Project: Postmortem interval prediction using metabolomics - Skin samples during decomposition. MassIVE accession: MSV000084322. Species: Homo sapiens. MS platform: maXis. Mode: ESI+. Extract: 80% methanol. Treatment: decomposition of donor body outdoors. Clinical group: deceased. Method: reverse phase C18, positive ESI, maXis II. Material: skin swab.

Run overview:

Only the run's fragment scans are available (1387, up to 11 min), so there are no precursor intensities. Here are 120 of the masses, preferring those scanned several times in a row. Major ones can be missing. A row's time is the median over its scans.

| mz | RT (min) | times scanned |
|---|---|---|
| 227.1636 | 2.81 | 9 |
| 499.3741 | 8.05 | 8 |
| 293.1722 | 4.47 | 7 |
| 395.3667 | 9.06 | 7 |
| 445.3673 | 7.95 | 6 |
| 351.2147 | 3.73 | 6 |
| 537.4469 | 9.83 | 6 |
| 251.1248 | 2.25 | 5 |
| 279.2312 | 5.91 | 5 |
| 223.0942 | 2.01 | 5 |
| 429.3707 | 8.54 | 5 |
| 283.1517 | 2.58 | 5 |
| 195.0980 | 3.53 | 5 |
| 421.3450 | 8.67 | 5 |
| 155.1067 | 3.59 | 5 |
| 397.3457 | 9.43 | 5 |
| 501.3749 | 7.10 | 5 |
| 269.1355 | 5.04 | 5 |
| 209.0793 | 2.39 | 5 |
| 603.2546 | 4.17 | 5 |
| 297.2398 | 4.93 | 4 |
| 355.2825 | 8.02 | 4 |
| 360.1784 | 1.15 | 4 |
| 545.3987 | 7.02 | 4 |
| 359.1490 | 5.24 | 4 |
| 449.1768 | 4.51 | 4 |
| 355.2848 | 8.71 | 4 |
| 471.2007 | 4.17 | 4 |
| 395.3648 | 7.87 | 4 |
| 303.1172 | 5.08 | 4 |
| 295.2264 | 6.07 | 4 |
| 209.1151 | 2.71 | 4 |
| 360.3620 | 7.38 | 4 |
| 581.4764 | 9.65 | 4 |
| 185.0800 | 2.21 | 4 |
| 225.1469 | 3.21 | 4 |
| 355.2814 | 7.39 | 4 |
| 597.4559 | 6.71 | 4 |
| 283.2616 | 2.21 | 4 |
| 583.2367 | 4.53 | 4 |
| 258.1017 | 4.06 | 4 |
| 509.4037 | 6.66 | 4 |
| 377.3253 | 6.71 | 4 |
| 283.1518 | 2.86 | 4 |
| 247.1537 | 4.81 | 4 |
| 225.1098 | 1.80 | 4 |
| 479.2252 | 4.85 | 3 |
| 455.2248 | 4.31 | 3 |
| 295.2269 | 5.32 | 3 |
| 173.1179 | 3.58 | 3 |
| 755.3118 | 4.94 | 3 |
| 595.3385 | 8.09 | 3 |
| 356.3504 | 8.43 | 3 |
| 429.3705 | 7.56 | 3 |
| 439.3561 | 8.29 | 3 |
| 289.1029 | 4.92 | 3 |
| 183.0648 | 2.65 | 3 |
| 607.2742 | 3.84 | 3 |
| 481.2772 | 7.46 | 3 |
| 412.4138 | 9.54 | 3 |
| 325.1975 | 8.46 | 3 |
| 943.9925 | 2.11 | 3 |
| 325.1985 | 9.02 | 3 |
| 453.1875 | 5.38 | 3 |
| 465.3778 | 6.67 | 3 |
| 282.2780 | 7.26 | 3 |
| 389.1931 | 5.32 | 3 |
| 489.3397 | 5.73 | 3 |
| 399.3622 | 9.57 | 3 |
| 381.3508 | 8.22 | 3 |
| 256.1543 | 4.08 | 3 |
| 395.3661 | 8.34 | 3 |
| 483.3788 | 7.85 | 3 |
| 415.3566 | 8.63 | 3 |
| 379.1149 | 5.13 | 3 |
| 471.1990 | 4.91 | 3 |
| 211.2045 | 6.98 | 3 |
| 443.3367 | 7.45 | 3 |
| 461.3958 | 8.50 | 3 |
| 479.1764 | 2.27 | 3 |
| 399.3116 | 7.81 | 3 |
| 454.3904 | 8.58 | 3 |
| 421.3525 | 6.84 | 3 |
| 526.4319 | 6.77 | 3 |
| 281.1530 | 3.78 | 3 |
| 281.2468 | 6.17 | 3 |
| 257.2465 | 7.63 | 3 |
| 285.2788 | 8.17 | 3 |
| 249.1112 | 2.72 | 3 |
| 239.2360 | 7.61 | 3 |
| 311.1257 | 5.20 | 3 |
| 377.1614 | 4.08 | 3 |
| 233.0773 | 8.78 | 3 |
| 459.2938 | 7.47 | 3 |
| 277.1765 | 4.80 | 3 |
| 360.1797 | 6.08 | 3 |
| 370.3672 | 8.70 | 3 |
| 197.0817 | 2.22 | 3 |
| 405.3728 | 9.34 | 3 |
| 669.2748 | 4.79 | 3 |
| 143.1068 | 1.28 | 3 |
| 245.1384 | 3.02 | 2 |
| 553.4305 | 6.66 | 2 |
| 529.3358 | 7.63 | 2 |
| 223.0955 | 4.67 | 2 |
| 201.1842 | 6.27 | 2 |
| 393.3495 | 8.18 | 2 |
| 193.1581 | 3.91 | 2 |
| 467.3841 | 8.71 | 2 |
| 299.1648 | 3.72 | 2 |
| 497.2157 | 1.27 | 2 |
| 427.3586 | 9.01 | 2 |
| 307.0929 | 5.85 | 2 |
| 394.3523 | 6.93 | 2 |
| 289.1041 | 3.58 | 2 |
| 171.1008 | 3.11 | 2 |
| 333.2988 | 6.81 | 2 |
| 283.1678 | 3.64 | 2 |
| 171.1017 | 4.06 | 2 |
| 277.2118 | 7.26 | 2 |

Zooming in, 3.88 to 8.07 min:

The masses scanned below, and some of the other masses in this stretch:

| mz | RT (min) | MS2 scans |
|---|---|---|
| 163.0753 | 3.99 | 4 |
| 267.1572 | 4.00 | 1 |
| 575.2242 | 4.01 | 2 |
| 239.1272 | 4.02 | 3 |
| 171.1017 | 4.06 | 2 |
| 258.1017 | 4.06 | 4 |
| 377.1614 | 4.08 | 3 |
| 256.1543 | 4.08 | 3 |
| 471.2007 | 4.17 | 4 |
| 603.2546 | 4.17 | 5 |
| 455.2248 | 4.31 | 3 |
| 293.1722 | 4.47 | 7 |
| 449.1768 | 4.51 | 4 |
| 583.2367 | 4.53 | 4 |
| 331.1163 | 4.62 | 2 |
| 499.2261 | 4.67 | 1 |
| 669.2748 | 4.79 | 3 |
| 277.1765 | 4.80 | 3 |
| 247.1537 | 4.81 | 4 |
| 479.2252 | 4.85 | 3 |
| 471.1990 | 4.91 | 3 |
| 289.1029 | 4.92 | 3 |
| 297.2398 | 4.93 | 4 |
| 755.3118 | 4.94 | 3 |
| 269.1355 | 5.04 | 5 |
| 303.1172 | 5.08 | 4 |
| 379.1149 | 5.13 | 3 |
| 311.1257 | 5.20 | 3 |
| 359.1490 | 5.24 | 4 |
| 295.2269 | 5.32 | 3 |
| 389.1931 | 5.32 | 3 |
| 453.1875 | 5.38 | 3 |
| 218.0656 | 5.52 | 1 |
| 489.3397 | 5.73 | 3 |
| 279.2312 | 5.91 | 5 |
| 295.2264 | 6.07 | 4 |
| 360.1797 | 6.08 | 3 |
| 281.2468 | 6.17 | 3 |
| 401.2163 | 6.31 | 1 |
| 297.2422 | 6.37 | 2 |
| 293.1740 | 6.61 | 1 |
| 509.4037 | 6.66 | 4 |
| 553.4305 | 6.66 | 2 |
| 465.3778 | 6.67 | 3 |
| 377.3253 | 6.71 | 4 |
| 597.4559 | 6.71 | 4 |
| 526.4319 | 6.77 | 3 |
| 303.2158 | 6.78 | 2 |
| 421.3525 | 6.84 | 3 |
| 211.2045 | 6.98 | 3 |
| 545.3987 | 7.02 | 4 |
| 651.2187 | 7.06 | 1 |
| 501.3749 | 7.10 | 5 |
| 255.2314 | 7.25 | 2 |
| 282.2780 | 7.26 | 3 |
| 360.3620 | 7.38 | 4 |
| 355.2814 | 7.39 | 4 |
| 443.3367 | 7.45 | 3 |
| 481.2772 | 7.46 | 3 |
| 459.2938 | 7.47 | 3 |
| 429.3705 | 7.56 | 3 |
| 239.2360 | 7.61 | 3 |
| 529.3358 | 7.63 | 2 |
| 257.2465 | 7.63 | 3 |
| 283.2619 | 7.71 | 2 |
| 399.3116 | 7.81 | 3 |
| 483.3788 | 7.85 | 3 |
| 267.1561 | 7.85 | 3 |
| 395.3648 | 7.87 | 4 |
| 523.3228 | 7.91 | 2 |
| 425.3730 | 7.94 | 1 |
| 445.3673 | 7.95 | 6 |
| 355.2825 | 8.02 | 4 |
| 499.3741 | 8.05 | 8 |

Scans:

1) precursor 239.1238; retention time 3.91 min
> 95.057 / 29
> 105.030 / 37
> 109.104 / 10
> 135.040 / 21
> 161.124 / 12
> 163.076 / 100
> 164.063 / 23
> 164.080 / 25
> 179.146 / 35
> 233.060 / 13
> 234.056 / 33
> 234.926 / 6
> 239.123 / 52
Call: Tentative composition C11H20NaO4+. Another ion of the same compound would help confirm this.

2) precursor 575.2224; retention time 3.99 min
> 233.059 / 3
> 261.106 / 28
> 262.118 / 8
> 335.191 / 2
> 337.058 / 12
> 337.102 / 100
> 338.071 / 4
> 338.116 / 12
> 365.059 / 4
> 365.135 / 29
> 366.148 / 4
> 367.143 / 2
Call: Tentative composition C31H36NaO9+. (p = 0.60).
Annotated peaks: 337.102: C18H18NaO5+; 337.058: C15H13O9+

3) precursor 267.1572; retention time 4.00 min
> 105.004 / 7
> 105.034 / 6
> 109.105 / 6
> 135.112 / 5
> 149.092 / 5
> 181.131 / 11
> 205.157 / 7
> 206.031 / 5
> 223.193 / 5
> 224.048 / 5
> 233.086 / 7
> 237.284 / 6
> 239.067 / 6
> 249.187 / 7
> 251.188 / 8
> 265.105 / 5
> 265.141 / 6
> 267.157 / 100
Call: Tentative composition C15H23O4+. A better scan would help confirm this.

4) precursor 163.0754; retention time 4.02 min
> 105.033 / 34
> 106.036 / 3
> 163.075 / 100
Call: Ion formula C10H11O2+; adduct and structure open. Possibly formed in the source. (p = 1.00).
Annotated peaks: 163.075: C10H11O2+ precursor; 105.033: C7H5O+ loss of C3H6O

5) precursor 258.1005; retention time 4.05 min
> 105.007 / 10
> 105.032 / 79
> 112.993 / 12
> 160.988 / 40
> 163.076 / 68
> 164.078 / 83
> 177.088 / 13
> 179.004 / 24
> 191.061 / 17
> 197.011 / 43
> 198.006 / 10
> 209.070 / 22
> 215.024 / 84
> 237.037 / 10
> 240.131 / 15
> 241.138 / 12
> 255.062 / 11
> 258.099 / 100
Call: Likely calcium adduct ion: CaC10H20NO4+. (p = 0.52)

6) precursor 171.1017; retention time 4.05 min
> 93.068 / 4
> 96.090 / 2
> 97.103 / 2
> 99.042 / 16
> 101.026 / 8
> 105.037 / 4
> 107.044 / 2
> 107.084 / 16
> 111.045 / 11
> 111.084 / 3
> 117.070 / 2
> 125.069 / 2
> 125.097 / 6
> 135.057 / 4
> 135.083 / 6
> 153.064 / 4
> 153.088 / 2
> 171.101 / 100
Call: Ion formula C9H15O3+; adduct and structure open. A better scan would help confirm this.

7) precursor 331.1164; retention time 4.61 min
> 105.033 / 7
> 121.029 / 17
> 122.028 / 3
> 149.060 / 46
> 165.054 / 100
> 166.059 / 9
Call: Ion C18H19O6+, likely [M+H]+ of C18H18O6; structure open. (p = 0.95). Likely class: Benzene and substituted derivatives.
Candidates for C18H18O6 [M+H]+, with the chance of each: 0.15 O=C(OCCOCCOC(=O)c1ccc(O)cc1)c1ccccc1 (in silico); 0.03 O=C(OCCOCCOC(=O)c1ccccc1O)c1ccccc1 (in silico); 0.82 other
Annotated peaks: 165.054: C9H9O3+ loss of C9H10O3; 149.060: C9H9O2+ loss of C9H10O4; 121.029: C7H5O2+; 105.033: C7H5O+

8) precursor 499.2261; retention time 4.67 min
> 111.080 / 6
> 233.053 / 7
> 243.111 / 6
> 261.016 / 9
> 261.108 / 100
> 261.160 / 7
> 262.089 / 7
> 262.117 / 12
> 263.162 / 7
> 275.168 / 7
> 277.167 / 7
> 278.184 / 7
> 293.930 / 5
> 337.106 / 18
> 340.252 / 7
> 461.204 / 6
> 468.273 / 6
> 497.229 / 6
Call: Ion C26H36NaO8+, likely [2M+Na]+ of C13H18O4; structure open. Another ion of the same compound would help confirm this. (p = 0.93).
Annotated peaks: 337.106: C18H18NaO5+ loss of C8H18O3; 277.167: C13H25O6+; 261.108: C13H18NaO4+; 111.080: C7H11O+

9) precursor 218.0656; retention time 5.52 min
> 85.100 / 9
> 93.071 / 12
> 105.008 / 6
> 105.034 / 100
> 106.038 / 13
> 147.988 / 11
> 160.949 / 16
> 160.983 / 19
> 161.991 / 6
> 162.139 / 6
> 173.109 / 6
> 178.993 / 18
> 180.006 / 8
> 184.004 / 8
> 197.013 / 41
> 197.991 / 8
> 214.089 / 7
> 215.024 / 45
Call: By mass alone: 93.071 C7H9+, 85.100 C6H13+.

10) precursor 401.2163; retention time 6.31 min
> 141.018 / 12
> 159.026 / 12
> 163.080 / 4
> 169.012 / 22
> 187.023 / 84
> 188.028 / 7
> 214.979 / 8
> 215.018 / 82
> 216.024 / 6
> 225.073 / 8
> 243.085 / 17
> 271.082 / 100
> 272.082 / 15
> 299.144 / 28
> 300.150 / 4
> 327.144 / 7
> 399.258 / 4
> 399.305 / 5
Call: Ion C20H33O8+, likely [M+H]+ of C20H32O8; structure open. (p = 0.97). Likely class: Carboxylic acids and derivatives.
Annotated peaks: 327.144: C16H23O7+ loss of C4H10O; 271.082: C12H15O7+ loss of C8H18O; 243.085: C11H15O6+ loss of C9H18O2; 215.018: C8H7O7+ loss of C12H26O; 187.023: C7H7O6+; 169.012: C7H5O5+; 141.018: C6H5O4+

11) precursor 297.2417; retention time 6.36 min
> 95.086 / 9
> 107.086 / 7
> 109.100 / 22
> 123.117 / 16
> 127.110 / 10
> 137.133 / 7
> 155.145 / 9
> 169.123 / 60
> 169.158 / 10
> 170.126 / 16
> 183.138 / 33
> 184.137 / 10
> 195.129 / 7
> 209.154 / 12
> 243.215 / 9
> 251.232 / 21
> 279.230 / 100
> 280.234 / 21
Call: Ion formula C18H33O3+; adduct and structure open. (p = 1.00).
Annotated peaks: 279.230: C18H31O2+ loss of H2O; 209.154: C13H21O2+ loss of C5H12O; 183.138: C11H19O2+ loss of C7H14O; 169.158: C11H21O+ loss of C7H12O2; 169.123: C10H17O2+ loss of C8H16O; 155.145: C10H19O+ loss of C8H14O2; 137.133: C10H17+ loss of C8H16O3; 127.110: C8H15O+ loss of C10H18O2; 123.117: C9H15+ loss of C9H18O3; 109.100: C8H13+ loss of C10H20O3; 107.086: C8H11+ loss of C10H22O3; 95.086: C7H11+

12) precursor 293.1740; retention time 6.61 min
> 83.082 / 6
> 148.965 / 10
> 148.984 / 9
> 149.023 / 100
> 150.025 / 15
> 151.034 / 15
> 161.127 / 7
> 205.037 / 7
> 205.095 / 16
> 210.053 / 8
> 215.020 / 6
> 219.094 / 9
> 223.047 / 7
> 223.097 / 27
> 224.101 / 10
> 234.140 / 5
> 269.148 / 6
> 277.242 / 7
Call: Tentative composition C17H25O4+. (p = 0.64).
Candidates for C17H24O4 [M+H]+, with the chance of each: 0.06 monoisononyl phthalate, CC(C)CCCCCCOC(=O)c1ccccc1C(=O)O; 0.04 1-O-butyl 2-O-pentyl benzene-1,2-dicarboxylate, CCCCCOC(=O)c1ccccc1C(=O)OCCCC; 0.03 2-(4-methyloctoxycarbonyl)benzoic acid, CCCCC(C)CCCOC(=O)c1ccccc1C(=O)O; 0.87 other
Annotated peaks: 223.097: C12H15O4+ loss of C5H10; 149.023: C8H5O3+ loss of C9H20O

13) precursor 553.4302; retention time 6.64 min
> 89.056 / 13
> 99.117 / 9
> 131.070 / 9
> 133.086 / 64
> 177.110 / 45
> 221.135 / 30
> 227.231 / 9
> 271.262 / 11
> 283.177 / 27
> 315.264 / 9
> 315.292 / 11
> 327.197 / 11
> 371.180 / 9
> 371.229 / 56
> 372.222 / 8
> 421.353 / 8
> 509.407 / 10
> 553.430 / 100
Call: Ion C29H61O9+, likely [M+H]+ of C29H60O9; structure open. (p = 0.90).
Candidates for C29H60O9 [M+H]+, with the chance of each: 0.36 CCCCCCCCCCCCCOCCOCCOCCOCCOCCOCCOCCOCCO; 0.05 CC(C)CCCCCCCCCCOCCOCCOCCOCCOCCOCCOCCOCCO; 0.59 other
Annotated peaks: 553.430: C29H61O9+ precursor; 509.407: C27H57O8+ loss of C2H4O; 421.353: C23H49O6+ loss of C6H12O3; 371.229: C16H35O9+ loss of C13H26; 315.292: C19H39O3+; 283.177: C12H27O7+; 271.262: C17H35O2+; 133.086: C6H13O3+; 131.070: C6H11O3+; 99.117: C7H15+

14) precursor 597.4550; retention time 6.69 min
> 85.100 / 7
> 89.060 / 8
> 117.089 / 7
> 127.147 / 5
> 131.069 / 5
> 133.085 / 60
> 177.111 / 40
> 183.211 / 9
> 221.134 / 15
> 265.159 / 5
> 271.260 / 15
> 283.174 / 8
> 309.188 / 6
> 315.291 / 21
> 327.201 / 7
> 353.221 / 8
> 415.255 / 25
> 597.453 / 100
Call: Ion C31H65O10+, likely [M+H]+ of C31H64O10; structure open. (p = 0.93). Likely class: Organooxygen compounds.
Candidates for C31H64O10 [M+H]+, with the chance of each: 0.16 CCCCCCCCCCCCCOCCOCCOCCOCCOCCOCCOCCOCCOCCO; 0.05 CC(C)CCCCCCCCCCOCCOCCOCCOCCOCCOCCOCCOCCOCCO; 0.79 other
Annotated peaks: 597.453: C31H65O10+ precursor; 415.255: C18H39O10+ loss of C13H26; 353.221: C16H33O8+; 327.201: C14H31O8+; 315.291: C19H39O3+; 283.174: C12H27O7+; 265.159: C19H21O+; 221.134: C17H17+; 183.211: C13H27+; 177.111: C8H17O4+; 133.085: C6H13O3+; 131.069: C6H11O3+; 127.147: C9H19+; 117.089: C6H13O2+; 89.060: C4H9O2+; 85.100: C6H13+

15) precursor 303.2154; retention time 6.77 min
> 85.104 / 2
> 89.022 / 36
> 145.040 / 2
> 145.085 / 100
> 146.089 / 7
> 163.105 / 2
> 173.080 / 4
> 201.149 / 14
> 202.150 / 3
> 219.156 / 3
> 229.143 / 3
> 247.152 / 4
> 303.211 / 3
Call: Ion C16H31O5+, likely [M+H]+ of C16H30O5; structure open. (p = 0.98). Likely class: Fatty Acyls.
Candidates for C16H30O5 [M+H]+, with the chance of each: 0.50 dibutyl 2-butoxybutanedioate, CCCCOC(=O)CC(OCCCC)C(=O)OCCCC; 0.15 bis(2-methylpropyl) 2-(2-methylpropoxy)butanedioate, CC(C)COC(=O)CC(OCC(C)C)C(=O)OCC(C)C; 0.35 other
Annotated peaks: 247.152: C12H23O5+ loss of C4H8; 201.149: C11H21O3+ loss of C5H10O2; 145.085: C7H13O3+ loss of C9H18O2; 89.022: C3H5O3+

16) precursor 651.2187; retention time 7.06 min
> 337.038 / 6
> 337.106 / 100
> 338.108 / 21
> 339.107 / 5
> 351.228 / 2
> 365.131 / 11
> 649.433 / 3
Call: Ion formula C36H36NaO10+; adduct and structure open. (p = 0.98)

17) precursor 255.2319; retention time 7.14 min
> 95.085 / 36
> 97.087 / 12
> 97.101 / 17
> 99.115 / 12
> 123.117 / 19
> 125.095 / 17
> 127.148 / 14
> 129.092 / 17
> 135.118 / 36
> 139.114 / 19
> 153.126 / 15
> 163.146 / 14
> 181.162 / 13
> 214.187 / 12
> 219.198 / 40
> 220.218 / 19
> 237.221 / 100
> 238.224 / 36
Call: Ion formula C16H31O2+; adduct and structure open. (p = 0.99).
Candidates for C16H30O2 [M+H]+, with the chance of each: 0.10 5-Dodecyldihydro-2(3H)-furanone, CCCCCCCCCCCCC1CCC(=O)O1; 0.90 other
Annotated peaks: 237.221: C16H29O+ loss of H2O; 153.126: C10H17O+ loss of C6H14O; 135.118: C10H15+; 129.092: C7H13O2+ loss of C9H18; 127.148: C9H19+ loss of C7H12O2; 125.095: C8H13O+ loss of C8H18O; 123.117: C9H15+ loss of C7H16O2; 97.101: C7H13+ loss of C9H18O2; 95.085: C7H11+ loss of C9H20O2

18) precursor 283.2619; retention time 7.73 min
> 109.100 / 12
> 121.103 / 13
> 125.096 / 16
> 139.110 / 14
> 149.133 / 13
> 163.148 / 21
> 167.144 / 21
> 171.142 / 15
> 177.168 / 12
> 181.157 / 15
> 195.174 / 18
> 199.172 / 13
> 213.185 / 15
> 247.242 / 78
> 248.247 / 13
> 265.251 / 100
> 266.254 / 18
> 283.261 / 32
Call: Ion formula C18H35O2+; adduct and structure open. (p = 1.00).
Annotated peaks: 283.261: C18H35O2+ precursor; 265.251: C18H33O+ loss of H2O; 247.242: C18H31+ loss of 2 H2O; 213.185: C13H25O2+ loss of C5H10; 199.172: C12H23O2+ loss of C6H12; 195.174: C13H23O+ loss of C5H12O; 181.157: C12H21O+ loss of C6H14O; 167.144: C11H19O+ loss of C7H16O; 149.133: C11H17+; 125.096: C8H13O+ loss of C10H22O; 109.100: C8H13+ loss of C10H22O2

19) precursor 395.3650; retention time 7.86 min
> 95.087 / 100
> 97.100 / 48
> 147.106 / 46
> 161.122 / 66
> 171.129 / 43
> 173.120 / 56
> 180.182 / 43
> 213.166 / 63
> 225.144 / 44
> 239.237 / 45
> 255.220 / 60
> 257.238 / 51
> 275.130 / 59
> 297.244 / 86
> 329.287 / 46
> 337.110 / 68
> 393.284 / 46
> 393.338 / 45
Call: Tentative composition C29H47+. A better scan would help confirm this. Much of the strong signal is not assigned to this ion.

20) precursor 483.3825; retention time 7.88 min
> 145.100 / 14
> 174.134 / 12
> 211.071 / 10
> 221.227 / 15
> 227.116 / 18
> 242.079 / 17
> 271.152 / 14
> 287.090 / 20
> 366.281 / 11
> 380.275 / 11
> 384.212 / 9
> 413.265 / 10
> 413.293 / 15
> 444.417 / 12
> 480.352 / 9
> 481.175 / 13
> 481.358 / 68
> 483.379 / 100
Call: Tentative composition C30H52NaO3+. Another ion of the same compound would help confirm this. Much of the strong signal is not assigned to this ion.

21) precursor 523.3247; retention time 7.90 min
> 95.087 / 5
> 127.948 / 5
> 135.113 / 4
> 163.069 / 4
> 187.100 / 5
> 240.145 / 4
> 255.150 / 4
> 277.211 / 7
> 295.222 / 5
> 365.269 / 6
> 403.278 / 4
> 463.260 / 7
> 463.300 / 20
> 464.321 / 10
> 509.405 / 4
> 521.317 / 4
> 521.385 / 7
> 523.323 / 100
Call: By mass alone: 95.087 C7H11+.

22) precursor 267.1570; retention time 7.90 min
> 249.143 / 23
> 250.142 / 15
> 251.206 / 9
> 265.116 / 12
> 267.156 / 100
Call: Ion formula C15H23O4+; adduct and structure open. A better scan would help confirm this.

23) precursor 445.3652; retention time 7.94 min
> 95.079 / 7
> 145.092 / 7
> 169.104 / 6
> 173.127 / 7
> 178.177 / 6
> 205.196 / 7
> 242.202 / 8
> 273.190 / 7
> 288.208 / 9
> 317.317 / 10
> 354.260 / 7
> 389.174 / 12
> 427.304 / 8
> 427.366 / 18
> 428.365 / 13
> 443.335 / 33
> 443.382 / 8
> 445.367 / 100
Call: Tentative composition C29H49O3+. A better scan would help confirm this.

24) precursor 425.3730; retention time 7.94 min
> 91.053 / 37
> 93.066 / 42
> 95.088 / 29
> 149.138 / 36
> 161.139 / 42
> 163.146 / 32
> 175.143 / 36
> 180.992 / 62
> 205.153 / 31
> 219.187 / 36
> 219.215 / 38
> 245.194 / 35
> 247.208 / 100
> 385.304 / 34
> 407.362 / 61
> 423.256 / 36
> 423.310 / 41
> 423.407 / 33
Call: Tentative composition C30H49O+. A better scan would help confirm this. Much of the strong signal is not assigned to this ion.

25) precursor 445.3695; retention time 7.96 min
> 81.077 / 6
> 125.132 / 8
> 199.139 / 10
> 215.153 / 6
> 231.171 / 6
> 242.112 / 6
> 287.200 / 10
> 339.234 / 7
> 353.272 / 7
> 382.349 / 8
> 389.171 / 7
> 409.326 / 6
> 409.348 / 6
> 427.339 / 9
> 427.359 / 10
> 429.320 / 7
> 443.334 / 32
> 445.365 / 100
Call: Tentative composition C29H49O3+. A better scan would help confirm this.

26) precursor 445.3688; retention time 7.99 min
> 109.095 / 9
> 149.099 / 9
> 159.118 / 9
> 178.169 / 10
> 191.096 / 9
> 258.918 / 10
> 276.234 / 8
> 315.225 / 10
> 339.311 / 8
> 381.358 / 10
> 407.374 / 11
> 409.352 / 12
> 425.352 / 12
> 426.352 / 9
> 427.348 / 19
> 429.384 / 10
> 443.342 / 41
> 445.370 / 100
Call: Tentative composition C29H49O3+. A better scan would help confirm this.

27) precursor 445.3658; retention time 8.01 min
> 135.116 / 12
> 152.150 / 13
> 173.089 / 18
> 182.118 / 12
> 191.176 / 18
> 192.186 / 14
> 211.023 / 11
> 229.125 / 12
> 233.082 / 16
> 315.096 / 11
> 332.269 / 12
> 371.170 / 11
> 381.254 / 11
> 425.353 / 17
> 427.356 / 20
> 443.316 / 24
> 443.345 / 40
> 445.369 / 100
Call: Tentative composition C29H49O3+. A better scan would help confirm this.

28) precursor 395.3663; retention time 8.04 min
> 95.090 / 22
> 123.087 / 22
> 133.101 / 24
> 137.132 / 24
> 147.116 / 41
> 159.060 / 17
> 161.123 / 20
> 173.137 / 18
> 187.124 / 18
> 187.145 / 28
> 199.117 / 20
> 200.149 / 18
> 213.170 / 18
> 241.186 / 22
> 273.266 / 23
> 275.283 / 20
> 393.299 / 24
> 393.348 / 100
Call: Unassigned.

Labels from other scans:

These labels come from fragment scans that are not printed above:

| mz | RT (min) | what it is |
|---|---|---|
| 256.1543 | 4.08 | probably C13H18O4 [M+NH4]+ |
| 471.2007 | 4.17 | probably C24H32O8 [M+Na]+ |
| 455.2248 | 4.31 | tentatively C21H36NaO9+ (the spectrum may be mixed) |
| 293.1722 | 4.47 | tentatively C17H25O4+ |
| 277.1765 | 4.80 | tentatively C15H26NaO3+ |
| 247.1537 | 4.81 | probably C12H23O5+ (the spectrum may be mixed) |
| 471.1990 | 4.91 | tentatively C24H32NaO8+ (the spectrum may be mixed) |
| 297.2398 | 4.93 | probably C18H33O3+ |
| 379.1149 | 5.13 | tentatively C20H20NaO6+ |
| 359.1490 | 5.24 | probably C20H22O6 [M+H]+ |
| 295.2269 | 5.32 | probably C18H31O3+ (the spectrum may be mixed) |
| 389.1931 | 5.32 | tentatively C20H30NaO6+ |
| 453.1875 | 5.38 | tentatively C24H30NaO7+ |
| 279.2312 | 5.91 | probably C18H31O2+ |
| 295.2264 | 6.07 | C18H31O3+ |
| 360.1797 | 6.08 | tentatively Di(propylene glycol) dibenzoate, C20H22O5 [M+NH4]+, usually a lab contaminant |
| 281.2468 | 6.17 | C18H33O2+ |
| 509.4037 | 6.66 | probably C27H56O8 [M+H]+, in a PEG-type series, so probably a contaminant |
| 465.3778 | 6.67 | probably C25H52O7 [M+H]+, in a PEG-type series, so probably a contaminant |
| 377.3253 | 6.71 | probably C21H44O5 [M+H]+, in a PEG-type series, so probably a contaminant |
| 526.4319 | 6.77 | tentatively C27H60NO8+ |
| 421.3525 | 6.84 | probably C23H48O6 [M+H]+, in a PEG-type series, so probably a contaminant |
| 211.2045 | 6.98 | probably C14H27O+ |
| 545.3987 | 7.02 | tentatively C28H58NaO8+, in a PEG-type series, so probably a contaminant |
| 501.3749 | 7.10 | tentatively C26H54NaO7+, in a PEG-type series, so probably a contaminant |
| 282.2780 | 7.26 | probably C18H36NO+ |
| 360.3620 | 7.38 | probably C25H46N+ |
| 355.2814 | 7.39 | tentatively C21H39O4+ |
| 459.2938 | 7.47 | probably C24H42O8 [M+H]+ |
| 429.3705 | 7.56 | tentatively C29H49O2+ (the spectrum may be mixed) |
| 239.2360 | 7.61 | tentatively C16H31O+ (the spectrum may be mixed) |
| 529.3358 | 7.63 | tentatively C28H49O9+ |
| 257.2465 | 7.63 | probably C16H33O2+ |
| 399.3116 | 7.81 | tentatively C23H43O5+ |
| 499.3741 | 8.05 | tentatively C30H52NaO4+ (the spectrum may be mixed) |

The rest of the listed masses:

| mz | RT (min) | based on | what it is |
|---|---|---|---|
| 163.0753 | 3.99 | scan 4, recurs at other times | C10H11O2+ (perhaps background, or a peak's tail) |
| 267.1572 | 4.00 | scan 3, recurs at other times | tentatively C15H23O4+ (perhaps background, or a peak's tail) |
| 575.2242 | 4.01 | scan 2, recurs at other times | tentatively C31H36NaO9+ (perhaps background, or a peak's tail) |
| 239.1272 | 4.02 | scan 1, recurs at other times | tentatively C11H20NaO4+ (perhaps background, or a peak's tail) |
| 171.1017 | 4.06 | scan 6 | probably C9H15O3+ |
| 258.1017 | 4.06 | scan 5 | probably a calcium adduct ion |
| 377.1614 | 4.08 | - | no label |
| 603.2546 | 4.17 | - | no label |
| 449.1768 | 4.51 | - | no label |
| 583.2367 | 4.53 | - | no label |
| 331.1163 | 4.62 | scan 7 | probably C18H18O6 [M+H]+ |
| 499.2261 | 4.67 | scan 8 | probably C13H18O4 [2M+Na]+ |
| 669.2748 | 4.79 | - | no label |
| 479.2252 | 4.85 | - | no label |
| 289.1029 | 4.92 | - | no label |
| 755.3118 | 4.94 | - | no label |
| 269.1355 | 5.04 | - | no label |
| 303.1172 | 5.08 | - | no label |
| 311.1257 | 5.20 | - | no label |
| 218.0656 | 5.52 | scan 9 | no label |
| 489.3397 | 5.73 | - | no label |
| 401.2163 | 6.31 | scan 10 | probably C20H32O8 [M+H]+ |
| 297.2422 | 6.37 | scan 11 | C18H33O3+ |
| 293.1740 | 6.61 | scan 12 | tentatively C17H25O4+ |
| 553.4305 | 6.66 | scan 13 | probably C29H60O9 [M+H]+, in a PEG-type series, so probably a contaminant |
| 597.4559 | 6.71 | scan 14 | probably C31H64O10 [M+H]+, in a PEG-type series, so probably a contaminant |
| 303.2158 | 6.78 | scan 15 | probably C16H30O5 [M+H]+ |
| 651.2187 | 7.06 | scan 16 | C36H36NaO10+ |
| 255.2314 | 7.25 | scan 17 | C16H31O2+ |
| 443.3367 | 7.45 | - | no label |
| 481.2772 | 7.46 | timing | probably [M+Na]+ of the molecule that gives 459.2938 (C24H42O8) |
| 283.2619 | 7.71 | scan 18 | C18H35O2+ |
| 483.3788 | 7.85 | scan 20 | tentatively C30H52NaO3+ (the spectrum may be mixed) |
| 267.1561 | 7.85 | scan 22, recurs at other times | probably C15H23O4+ (perhaps background, or a peak's tail) |
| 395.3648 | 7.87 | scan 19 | tentatively C29H47+ (the spectrum may be mixed) |
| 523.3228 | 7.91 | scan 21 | no label |
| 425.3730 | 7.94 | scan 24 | tentatively C30H49O+ (the spectrum may be mixed) |
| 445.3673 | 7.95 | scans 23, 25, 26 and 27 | tentatively C29H49O3+ |
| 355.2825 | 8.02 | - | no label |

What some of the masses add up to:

- At 7.47 min, 2 masses probably come from one molecule, C24H42O8: 459.2938 [M+H]+ and 481.2772 [M+Na]+.